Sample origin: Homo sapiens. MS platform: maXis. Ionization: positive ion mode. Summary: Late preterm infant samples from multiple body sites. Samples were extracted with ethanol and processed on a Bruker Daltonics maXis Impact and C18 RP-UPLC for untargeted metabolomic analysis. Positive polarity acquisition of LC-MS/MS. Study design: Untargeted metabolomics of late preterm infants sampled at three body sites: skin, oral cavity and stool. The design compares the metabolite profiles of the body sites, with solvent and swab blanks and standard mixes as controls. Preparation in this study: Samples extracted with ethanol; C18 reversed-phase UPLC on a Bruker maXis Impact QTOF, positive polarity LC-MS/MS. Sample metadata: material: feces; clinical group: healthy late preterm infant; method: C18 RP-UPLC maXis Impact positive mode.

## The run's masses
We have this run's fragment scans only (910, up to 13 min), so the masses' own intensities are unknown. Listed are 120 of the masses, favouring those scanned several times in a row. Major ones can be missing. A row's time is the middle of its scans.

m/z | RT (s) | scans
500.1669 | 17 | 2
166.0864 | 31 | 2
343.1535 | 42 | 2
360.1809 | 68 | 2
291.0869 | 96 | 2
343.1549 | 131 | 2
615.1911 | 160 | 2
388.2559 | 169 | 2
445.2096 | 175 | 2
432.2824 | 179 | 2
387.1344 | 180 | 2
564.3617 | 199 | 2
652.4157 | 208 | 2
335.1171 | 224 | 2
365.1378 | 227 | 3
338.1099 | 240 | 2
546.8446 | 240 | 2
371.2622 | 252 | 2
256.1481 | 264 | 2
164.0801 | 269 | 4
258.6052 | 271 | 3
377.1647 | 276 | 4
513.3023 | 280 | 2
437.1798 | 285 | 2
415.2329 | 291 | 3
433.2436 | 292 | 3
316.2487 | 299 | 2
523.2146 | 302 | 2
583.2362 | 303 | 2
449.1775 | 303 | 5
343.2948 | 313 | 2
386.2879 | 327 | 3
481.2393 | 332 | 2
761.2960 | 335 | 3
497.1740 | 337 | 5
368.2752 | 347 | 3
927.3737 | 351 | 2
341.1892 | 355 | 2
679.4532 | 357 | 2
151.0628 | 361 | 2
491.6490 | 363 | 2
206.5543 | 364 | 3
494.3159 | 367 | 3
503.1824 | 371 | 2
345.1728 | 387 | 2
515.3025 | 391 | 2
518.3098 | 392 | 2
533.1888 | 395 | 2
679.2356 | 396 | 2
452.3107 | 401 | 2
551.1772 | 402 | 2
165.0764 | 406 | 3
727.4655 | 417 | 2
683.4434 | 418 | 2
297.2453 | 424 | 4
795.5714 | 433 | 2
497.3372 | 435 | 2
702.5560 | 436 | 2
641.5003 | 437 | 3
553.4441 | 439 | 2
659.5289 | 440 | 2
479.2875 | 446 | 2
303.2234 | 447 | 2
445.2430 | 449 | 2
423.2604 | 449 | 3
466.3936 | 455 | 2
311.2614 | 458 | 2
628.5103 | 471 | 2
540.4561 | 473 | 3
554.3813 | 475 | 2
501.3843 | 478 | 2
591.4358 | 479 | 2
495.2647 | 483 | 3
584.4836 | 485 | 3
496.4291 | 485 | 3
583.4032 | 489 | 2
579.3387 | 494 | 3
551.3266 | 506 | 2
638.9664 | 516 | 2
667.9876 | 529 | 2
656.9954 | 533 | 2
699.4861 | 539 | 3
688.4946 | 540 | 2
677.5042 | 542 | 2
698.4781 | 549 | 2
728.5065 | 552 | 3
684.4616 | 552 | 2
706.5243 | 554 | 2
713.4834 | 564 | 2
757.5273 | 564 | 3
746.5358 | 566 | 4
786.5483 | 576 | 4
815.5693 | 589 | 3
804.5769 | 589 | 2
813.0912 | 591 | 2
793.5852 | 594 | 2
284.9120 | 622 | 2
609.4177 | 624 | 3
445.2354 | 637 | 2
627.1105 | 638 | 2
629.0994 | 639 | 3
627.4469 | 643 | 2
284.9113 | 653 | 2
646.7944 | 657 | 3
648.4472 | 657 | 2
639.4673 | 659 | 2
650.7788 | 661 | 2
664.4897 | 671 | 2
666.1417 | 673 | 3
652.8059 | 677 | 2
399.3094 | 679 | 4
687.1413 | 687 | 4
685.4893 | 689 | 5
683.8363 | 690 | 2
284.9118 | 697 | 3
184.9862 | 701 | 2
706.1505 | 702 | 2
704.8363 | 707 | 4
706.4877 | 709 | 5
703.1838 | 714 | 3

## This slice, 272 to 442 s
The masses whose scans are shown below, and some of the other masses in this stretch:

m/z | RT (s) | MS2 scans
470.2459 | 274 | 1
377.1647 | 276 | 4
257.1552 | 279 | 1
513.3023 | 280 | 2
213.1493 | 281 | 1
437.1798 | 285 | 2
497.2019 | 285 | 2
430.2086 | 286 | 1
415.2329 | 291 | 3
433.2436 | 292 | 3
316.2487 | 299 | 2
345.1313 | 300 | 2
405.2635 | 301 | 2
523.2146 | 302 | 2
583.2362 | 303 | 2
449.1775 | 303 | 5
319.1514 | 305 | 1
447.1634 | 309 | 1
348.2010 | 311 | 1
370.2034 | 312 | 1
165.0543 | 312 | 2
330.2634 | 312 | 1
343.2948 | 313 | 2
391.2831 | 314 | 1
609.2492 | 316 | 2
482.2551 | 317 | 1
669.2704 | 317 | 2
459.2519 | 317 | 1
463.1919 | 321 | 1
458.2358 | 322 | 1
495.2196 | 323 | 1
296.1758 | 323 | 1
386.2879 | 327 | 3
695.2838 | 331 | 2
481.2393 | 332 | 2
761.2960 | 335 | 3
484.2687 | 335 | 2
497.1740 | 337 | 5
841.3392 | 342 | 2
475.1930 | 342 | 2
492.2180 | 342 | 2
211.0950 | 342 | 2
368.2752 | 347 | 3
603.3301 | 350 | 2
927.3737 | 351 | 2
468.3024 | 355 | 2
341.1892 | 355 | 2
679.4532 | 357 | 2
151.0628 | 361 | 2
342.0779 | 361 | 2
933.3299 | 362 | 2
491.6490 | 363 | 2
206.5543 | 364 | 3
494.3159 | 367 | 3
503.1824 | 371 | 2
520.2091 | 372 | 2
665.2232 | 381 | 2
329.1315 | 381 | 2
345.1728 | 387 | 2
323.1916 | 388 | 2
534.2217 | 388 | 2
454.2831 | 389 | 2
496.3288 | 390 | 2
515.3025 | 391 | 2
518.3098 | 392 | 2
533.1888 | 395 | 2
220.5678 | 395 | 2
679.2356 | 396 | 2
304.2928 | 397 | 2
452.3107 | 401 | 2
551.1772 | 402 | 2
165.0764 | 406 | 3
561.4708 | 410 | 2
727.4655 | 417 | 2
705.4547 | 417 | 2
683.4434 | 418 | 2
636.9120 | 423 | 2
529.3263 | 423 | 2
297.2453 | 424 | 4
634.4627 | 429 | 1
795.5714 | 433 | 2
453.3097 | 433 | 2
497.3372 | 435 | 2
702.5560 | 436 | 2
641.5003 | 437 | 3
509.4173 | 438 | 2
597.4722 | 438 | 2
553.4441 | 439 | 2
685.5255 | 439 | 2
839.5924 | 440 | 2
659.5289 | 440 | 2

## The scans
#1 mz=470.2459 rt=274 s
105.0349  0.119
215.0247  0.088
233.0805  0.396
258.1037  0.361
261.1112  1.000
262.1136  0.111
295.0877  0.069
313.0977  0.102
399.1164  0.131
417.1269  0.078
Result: Candidate ion formulas, none certain: C20H42NO7P2+, score 0.22.

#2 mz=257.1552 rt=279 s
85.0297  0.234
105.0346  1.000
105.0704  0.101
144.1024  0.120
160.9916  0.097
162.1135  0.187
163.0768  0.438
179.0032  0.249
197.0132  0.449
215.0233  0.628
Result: Ion formula C17H21O2+; adduct and structure open. (p = 0.98).
Fragment ions:
85.0297 C4H5O2+
105.0346 C7H5O+
105.0704 C8H9+
163.0768 C10H11O2+ (loss of C7H10)

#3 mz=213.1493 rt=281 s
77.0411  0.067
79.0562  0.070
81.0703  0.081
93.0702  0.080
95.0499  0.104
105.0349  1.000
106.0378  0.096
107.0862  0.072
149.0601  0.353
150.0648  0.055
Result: Ion formula C12H21O3+; adduct and structure open. (p = 0.99).
Fragment ions:
81.0703 C6H9+
93.0702 C7H9+
95.0499 C6H7O+
105.0349 C7H5O+
107.0862 C8H11+

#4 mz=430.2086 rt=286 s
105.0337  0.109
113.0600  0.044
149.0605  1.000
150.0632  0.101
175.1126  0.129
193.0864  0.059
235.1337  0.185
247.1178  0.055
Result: Likely formula C20H28O9 ([M+NH4]+, ion C20H32NO9+). (p = 0.92).
Fragment ions:
105.0337 C7H5O+
113.0600 C6H9O2+
149.0605 C9H9O2+
175.1126 C12H15O+
193.0864 C11H13O3+
235.1337 C14H19O3+
247.1178 C11H19O6+

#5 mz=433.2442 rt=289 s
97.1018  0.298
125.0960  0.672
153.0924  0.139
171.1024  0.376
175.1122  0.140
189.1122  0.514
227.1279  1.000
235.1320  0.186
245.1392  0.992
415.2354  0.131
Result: Ion formula probably C21H37O9+.
Fragment ions:
97.1018 C7H13+
125.0960 C8H13O+
153.0924 C9H13O2+
171.1024 C9H15O3+
175.1122 C12H15O+
189.1122 C9H17O4+
227.1279 C12H19O4+
235.1320 C14H19O3+
245.1392 C12H21O5+
415.2354 C21H35O8+ (loss of H2O)

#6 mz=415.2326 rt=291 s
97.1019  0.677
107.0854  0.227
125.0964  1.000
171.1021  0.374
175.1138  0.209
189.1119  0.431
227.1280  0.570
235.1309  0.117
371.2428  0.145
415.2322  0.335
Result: Ion formula C21H35O8+; adduct and structure open. (p = 0.96).
Fragment ions:
97.1019 C7H13+
107.0854 C8H11+
125.0964 C8H13O+
171.1021 C9H15O3+
175.1138 C12H15O+
189.1119 C9H17O4+
227.1280 C12H19O4+
371.2428 C20H35O6+ (loss of CO2)
415.2322 precursor

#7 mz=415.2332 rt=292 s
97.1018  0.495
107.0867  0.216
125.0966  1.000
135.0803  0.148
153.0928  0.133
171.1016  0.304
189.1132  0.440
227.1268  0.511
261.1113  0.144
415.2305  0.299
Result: Ion formula C21H35O8+; adduct and structure open. (p = 0.96).
Fragment ions:
97.1018 C7H13+
107.0867 C8H11+
125.0966 C8H13O+
135.0803 C9H11O+
153.0928 C9H13O2+
171.1016 C9H15O3+
189.1132 C9H17O4+
227.1268 C12H19O4+
415.2305 precursor

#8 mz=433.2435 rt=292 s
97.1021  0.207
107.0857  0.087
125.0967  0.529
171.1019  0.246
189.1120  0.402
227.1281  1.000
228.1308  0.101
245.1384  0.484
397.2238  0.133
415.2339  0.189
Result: Ion formula probably C21H37O9+.
Fragment ions:
97.1021 C7H13+
107.0857 C8H11+
125.0967 C8H13O+
171.1019 C9H15O3+
189.1120 C9H17O4+
227.1281 C12H19O4+
245.1384 C12H21O5+
397.2238 C21H33O7+ (loss of 2 H2O)
415.2339 C21H35O8+ (loss of H2O)

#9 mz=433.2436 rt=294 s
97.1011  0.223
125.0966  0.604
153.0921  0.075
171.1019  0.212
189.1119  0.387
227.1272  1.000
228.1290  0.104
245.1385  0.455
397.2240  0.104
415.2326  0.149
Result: Ion formula probably C21H37O9+.
Fragment ions:
97.1011 C7H13+
125.0966 C8H13O+
153.0921 C9H13O2+
171.1019 C9H15O3+
189.1119 C9H17O4+
227.1272 C12H19O4+
245.1385 C12H21O5+
397.2240 C21H33O7+ (loss of 2 H2O)
415.2326 C21H35O8+ (loss of H2O)

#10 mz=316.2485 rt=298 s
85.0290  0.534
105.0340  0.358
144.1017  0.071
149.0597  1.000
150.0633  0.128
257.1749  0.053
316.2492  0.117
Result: acylcarnitine; CAR 10:0; C17H33NO4; [M+H]+.
Fragment ions:
85.0290 C4H5O2+
105.0340 C7H5O+
144.1017 C7H14NO2+
149.0597 C9H9O2+
257.1749 C14H25O4+ (loss of C3H9N)
316.2492 precursor

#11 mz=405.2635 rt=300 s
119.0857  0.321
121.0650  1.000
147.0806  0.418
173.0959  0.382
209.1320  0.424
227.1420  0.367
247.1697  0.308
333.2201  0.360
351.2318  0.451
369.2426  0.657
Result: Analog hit: 3a,4b,7a-trihydroxy-5b-cholanoic acid | CC(CCC(=O)O)C1CCC2C3C(O)CC4C(O)C(O)CCC4(C)C3CCC12C | [M+H-H2O]+ | delta +13.9793 | +O -H2. That gives C24H37O5+. The link is tentative.
Fragment ions:
119.0857 C9H11+
121.0650 C8H9O+
147.0806 C10H11O+
173.0959 C12H13O+
209.1320 C16H17+
227.1420 C16H19O+
247.1697 C16H23O2+
333.2201 C24H29O+
351.2318 C24H31O2+ (loss of 3 H2O)
369.2426 C24H33O3+ (loss of 2 H2O)

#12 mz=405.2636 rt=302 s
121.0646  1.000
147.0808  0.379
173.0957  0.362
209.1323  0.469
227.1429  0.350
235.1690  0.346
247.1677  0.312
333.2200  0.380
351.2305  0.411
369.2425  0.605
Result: Ion formula probably C24H37O5+. (p = 0.66).
Fragment ions:
121.0646 C8H9O+
147.0808 C10H11O+
173.0957 C12H13O+
209.1323 C16H17+
227.1429 C16H19O+
235.1690 C15H23O2+
333.2200 C24H29O+
351.2305 C24H31O2+ (loss of 3 H2O)
369.2425 C24H33O3+ (loss of 2 H2O)

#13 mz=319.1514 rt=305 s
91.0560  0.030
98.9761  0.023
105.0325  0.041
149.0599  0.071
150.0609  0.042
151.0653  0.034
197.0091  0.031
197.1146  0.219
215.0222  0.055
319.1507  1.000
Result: Likely formula C16H24O5 ([M+Na]+, ion C16H24NaO5+). (p = 0.88). Class: Benzene and substituted derivatives. This scan alone may not settle the call.
Candidates for C16H24O5 [M+Na]+, with the chance of each:
2-[2-(2-propoxyethoxy)ethoxy]ethyl benzoate, CCCOCCOCCOCCOC(=O)c1ccccc1 (in silico) (0.11)
2-[2-(2-propan-2-yloxyethoxy)ethoxy]ethyl benzoate, CC(C)OCCOCCOCCOC(=O)c1ccccc1 (0.10)
other (0.79)
Fragment ions:
91.0560 C7H7+
149.0599 C9H9O2+
197.1146 C9H18NaO3+
319.1507 precursor

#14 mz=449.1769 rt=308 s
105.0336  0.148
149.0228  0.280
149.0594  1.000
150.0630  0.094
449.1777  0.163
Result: Ion formula probably C21H30NaO9+. This scan alone may not settle the call. (p = 0.85).
Fragment ions:
105.0336 C7H5O+
449.1777 precursor

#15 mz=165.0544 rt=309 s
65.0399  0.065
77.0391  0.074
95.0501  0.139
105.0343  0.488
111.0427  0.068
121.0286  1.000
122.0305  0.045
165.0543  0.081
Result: Ion formula C9H9O3+; adduct and structure open. (p = 0.99).
Fragment ions:
65.0399 C5H5+
77.0391 C6H5+ (loss of C3H4O3)
95.0501 C6H7O+ (loss of C3H2O2)
105.0343 C7H5O+ (loss of C2H4O2)
121.0286 C7H5O2+ (loss of C2H4O)
165.0543 precursor

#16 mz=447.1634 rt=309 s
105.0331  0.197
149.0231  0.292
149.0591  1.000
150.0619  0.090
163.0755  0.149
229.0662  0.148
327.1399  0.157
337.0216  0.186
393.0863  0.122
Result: Ion formula probably C23H27O9+. This ion alone may not settle the call. (p = 0.72).
Fragment ions:
105.0331 C7H5O+
149.0231 C8H5O3+
149.0591 C9H9O2+
163.0755 C10H11O2+
229.0662 C17H9O+

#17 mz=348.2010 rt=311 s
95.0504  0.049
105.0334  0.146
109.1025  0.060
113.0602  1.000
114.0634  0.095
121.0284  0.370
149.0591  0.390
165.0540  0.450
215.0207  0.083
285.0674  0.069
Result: Likely Tetraethylene glycol dimethacrylate, C=C(C)C(=O)OCCOCCOCCOCCOC(=O)C(=C)C (C16H26O7, [M+NH4]+). (p = 0.75).
Candidates for C16H26O7 [M+NH4]+, with the chance of each:
Tetraethylene glycol dimethacrylate, C=C(C)C(=O)OCCOCCOCCOCCOC(=O)C(=C)C (0.75)
other (0.25)
Fragment ions:
95.0504 C6H7O+
105.0334 C7H5O+
109.1025 C8H13+
113.0602 C6H9O2+ from *CCOC(=O)C(=C)C
121.0284 C7H5O2+
149.0591 C9H9O2+
165.0540 C9H9O3+

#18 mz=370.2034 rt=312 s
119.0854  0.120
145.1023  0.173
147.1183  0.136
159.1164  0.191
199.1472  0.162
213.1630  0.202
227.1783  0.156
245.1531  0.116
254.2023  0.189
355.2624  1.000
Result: Ion formula C19H32NO4S+; adduct and structure open. This scan alone may not settle the call.

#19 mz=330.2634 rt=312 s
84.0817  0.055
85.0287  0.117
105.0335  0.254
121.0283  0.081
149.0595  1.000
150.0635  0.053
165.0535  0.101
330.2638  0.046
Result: Ion formula C18H36NO4+; adduct and structure open. (p = 0.96). Class: Fatty Acyls. This scan alone may not settle the call.
Fragment ions:
84.0817 C5H10N+
85.0287 C4H5O2+
105.0335 C7H5O+
121.0283 C7H5O2+
149.0595 C9H9O2+
330.2638 precursor

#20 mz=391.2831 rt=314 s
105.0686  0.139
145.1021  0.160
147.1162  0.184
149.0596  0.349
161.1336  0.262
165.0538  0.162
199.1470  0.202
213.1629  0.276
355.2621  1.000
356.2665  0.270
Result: Ion formula C24H39O4+; adduct and structure open. This scan alone may not settle the call. (p = 0.92).
Fragment ions:
145.1021 C11H13+
147.1162 C11H15+
149.0596 C9H9O2+
161.1336 C12H17+
213.1629 C16H21+
355.2621 C24H35O2+ (loss of 2 H2O)

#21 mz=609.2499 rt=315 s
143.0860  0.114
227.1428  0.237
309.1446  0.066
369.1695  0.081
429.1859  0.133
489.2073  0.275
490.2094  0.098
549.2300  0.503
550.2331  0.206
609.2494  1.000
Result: Likely formula C28H42O13 ([M+Na]+, ion C28H42NaO13+). (p = 0.96).
Fragment ions:
143.0860 C11H11+
369.1695 C20H26NaO5+
489.2073 C24H34NaO9+
549.2300 C26H38NaO11+ (loss of C2H4O2)
609.2494 precursor

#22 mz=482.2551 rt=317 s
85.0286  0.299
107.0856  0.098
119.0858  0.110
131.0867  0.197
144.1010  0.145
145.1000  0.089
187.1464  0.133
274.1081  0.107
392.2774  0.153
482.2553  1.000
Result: Low-mass fragments fit 131.0867 C10H11+.

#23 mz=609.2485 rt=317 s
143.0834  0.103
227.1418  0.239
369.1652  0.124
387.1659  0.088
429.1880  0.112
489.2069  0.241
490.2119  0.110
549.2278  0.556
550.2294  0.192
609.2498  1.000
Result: Ion formula C28H42NaO13+; adduct and structure open. This scan alone may not settle the call.

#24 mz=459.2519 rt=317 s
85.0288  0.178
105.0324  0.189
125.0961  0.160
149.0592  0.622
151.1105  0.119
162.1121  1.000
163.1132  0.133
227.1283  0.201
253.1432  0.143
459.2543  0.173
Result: Low-mass fragments fit 85.0288 C4H5O2+.

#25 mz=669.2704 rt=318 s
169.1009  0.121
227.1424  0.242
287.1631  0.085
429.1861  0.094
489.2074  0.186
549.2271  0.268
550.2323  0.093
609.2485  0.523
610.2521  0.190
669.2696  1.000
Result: Ion formula probably C30H46NaO15+. This scan alone may not settle the call.

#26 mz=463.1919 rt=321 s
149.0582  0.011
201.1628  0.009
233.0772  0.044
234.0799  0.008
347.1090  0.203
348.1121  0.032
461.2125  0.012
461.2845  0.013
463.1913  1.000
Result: Likely formula C22H32O9 ([M+Na]+, ion C22H32NaO9+). (p = 0.85).
Fragment ions:
149.0582 C7H10NaO2+
347.1090 C16H20NaO7+
463.1913 precursor

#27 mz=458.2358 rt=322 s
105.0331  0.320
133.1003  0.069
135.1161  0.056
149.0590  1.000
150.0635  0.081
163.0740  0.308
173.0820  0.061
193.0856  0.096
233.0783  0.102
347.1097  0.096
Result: Comes out with scan 26, and the two masses fit one molecule, C22H32O9, as [M+Na]+ there and [M+NH4]+ here. The ion is then C22H36NO9+.
Fragment ions:
105.0331 C7H5O+
135.1161 C10H15+
149.0590 C9H9O2+
173.0820 C8H13O4+
193.0856 C11H13O3+

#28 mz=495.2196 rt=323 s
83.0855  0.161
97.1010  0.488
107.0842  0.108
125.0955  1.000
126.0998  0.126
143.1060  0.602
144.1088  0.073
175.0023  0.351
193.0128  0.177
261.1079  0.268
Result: Low-mass fragments fit 97.1010 C7H13+, 83.0855 C6H11+.

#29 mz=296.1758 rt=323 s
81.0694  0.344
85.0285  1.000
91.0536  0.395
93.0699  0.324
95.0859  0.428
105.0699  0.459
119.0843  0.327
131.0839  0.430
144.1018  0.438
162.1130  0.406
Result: Low-mass fragments fit 95.0859 C7H11+.

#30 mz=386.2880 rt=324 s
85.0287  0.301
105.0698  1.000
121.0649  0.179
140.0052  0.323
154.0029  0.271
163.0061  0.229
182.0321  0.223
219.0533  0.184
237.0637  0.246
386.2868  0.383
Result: Ion formula C21H40NO5+; adduct and structure open. This scan alone may not settle the call.

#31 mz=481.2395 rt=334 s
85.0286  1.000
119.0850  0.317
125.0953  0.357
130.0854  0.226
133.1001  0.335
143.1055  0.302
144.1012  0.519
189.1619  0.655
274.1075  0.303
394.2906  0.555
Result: Low-mass fragments fit 85.0286 C4H5O2+.

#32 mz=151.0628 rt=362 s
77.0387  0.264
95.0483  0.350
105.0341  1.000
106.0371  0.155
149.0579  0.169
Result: Likely formula C6H6N4O ([M+H]+, ion C6H7N4O+). (p = 0.91)

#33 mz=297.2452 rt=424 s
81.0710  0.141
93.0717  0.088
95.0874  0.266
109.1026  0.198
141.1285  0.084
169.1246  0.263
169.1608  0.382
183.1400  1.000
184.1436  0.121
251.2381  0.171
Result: Ion formula C18H33O3+; adduct and structure open. (p = 0.99).
Fragment ions:
81.0710 C6H9+
93.0717 C7H9+
95.0874 C7H11+
109.1026 C8H13+
141.1285 C9H17O+
169.1246 C10H17O2+
169.1608 C11H21O+
183.1400 C11H19O2+
251.2381 C17H31O+ (loss of CH2O2)

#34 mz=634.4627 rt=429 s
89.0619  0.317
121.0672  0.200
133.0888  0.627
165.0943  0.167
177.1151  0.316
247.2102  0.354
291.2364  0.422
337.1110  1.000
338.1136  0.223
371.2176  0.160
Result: Not annotated.

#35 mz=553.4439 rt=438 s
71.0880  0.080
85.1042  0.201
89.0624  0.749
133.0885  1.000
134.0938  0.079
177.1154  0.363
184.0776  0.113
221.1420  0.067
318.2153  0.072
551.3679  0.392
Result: Ion formula probably C28H61N2O8+. This ion alone may not settle the call. (p = 0.79).
Fragment ions:
184.0776 C12H10NO+

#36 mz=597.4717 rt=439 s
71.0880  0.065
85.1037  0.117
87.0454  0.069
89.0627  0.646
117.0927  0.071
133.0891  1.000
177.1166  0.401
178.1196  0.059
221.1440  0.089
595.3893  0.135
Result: Low-mass fragments fit 117.0927 C6H13O2+, 87.0454 C4H7O2+.

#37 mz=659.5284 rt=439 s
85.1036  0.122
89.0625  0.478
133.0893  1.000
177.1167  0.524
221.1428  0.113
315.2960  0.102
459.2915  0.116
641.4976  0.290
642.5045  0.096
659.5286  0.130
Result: Ion formula probably C39H72NaO6+. The call may need more than this one scan. Some main peaks are unassigned, so the spectrum may be mixed.

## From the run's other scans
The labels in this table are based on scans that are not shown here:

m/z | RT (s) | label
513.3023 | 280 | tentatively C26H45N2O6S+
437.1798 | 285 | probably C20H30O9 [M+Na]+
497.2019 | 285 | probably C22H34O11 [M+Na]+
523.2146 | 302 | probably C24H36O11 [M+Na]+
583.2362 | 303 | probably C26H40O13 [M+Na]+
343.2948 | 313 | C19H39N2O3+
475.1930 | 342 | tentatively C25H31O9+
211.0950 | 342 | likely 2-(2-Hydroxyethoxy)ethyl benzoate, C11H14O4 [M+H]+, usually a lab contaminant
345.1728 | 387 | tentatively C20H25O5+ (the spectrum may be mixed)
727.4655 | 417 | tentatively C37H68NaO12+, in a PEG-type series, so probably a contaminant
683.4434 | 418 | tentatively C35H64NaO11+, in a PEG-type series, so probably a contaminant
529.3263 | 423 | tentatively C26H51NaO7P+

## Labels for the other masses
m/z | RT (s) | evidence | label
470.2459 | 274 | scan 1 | no label
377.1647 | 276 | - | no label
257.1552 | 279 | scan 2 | C17H21O2+
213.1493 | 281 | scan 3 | C12H21O3+
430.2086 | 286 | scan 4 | probably C20H28O9 [M+NH4]+
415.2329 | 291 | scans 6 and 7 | C21H35O8+
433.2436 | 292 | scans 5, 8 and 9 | tentatively C21H37O9+
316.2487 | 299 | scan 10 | CAR 10:0, C17H33NO4 [M+H]+
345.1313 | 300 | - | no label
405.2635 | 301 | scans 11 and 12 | C24H37O5+
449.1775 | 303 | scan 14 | tentatively C21H30NaO9+
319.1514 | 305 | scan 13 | probably C16H24O5 [M+Na]+
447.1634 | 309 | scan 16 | tentatively C23H27O9+
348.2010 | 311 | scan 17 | likely Tetraethylene glycol dimethacrylate, C16H26O7 [M+NH4]+, usually a lab contaminant
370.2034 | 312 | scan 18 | probably C19H32NO4S+
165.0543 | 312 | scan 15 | C9H9O3+
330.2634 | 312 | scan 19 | probably C18H36NO4+
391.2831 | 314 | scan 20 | probably C24H39O4+
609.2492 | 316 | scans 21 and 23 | probably C28H42O13 [M+Na]+
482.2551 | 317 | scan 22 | no label
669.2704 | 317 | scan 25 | tentatively C30H46NaO15+
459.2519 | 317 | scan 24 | no label
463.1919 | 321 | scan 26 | probably C22H32O9 [M+Na]+
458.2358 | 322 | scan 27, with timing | probably [M+NH4]+ of the molecule that gives 463.1919 (C22H32O9)
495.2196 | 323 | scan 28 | no label
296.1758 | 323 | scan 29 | no label
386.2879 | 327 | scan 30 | probably C21H40NO5+
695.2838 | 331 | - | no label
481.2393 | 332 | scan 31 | no label
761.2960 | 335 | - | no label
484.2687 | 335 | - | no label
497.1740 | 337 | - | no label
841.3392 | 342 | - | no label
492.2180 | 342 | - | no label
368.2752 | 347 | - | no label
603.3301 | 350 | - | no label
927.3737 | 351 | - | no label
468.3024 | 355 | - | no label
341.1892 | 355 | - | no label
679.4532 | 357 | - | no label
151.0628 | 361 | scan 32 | probably C6H6N4O [M+H]+
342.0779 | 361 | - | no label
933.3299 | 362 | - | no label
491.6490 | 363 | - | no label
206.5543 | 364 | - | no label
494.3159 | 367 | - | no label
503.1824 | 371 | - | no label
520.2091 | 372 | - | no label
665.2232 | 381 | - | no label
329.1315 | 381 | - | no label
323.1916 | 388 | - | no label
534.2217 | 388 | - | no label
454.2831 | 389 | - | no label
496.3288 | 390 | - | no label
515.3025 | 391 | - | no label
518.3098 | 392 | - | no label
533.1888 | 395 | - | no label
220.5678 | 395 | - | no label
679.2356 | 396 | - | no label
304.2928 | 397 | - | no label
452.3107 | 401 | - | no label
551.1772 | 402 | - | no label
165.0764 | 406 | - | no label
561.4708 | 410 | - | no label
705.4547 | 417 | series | probably an ethoxylated polymer, in a series 44.026 Da apart in neutral mass
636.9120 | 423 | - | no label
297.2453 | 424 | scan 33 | C18H33O3+
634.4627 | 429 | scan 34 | no label
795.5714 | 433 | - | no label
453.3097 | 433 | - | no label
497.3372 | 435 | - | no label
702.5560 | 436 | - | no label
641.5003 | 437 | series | probably an ethoxylated polymer, in a series 44.026 Da apart in neutral mass
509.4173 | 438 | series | probably an ethoxylated polymer, in a series 44.026 Da apart in neutral mass
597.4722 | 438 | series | probably an ethoxylated polymer, in a series 44.026 Da apart in neutral mass
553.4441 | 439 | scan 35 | tentatively C28H61N2O8+
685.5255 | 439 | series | probably an ethoxylated polymer, in a series 44.026 Da apart in neutral mass
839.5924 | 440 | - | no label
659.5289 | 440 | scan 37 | tentatively C39H72NaO6+ (the spectrum may be mixed)

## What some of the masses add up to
- At 321 s, 2 masses probably come from one molecule, C22H32O9: 463.1919 [M+Na]+ and 458.2358 [M+NH4]+.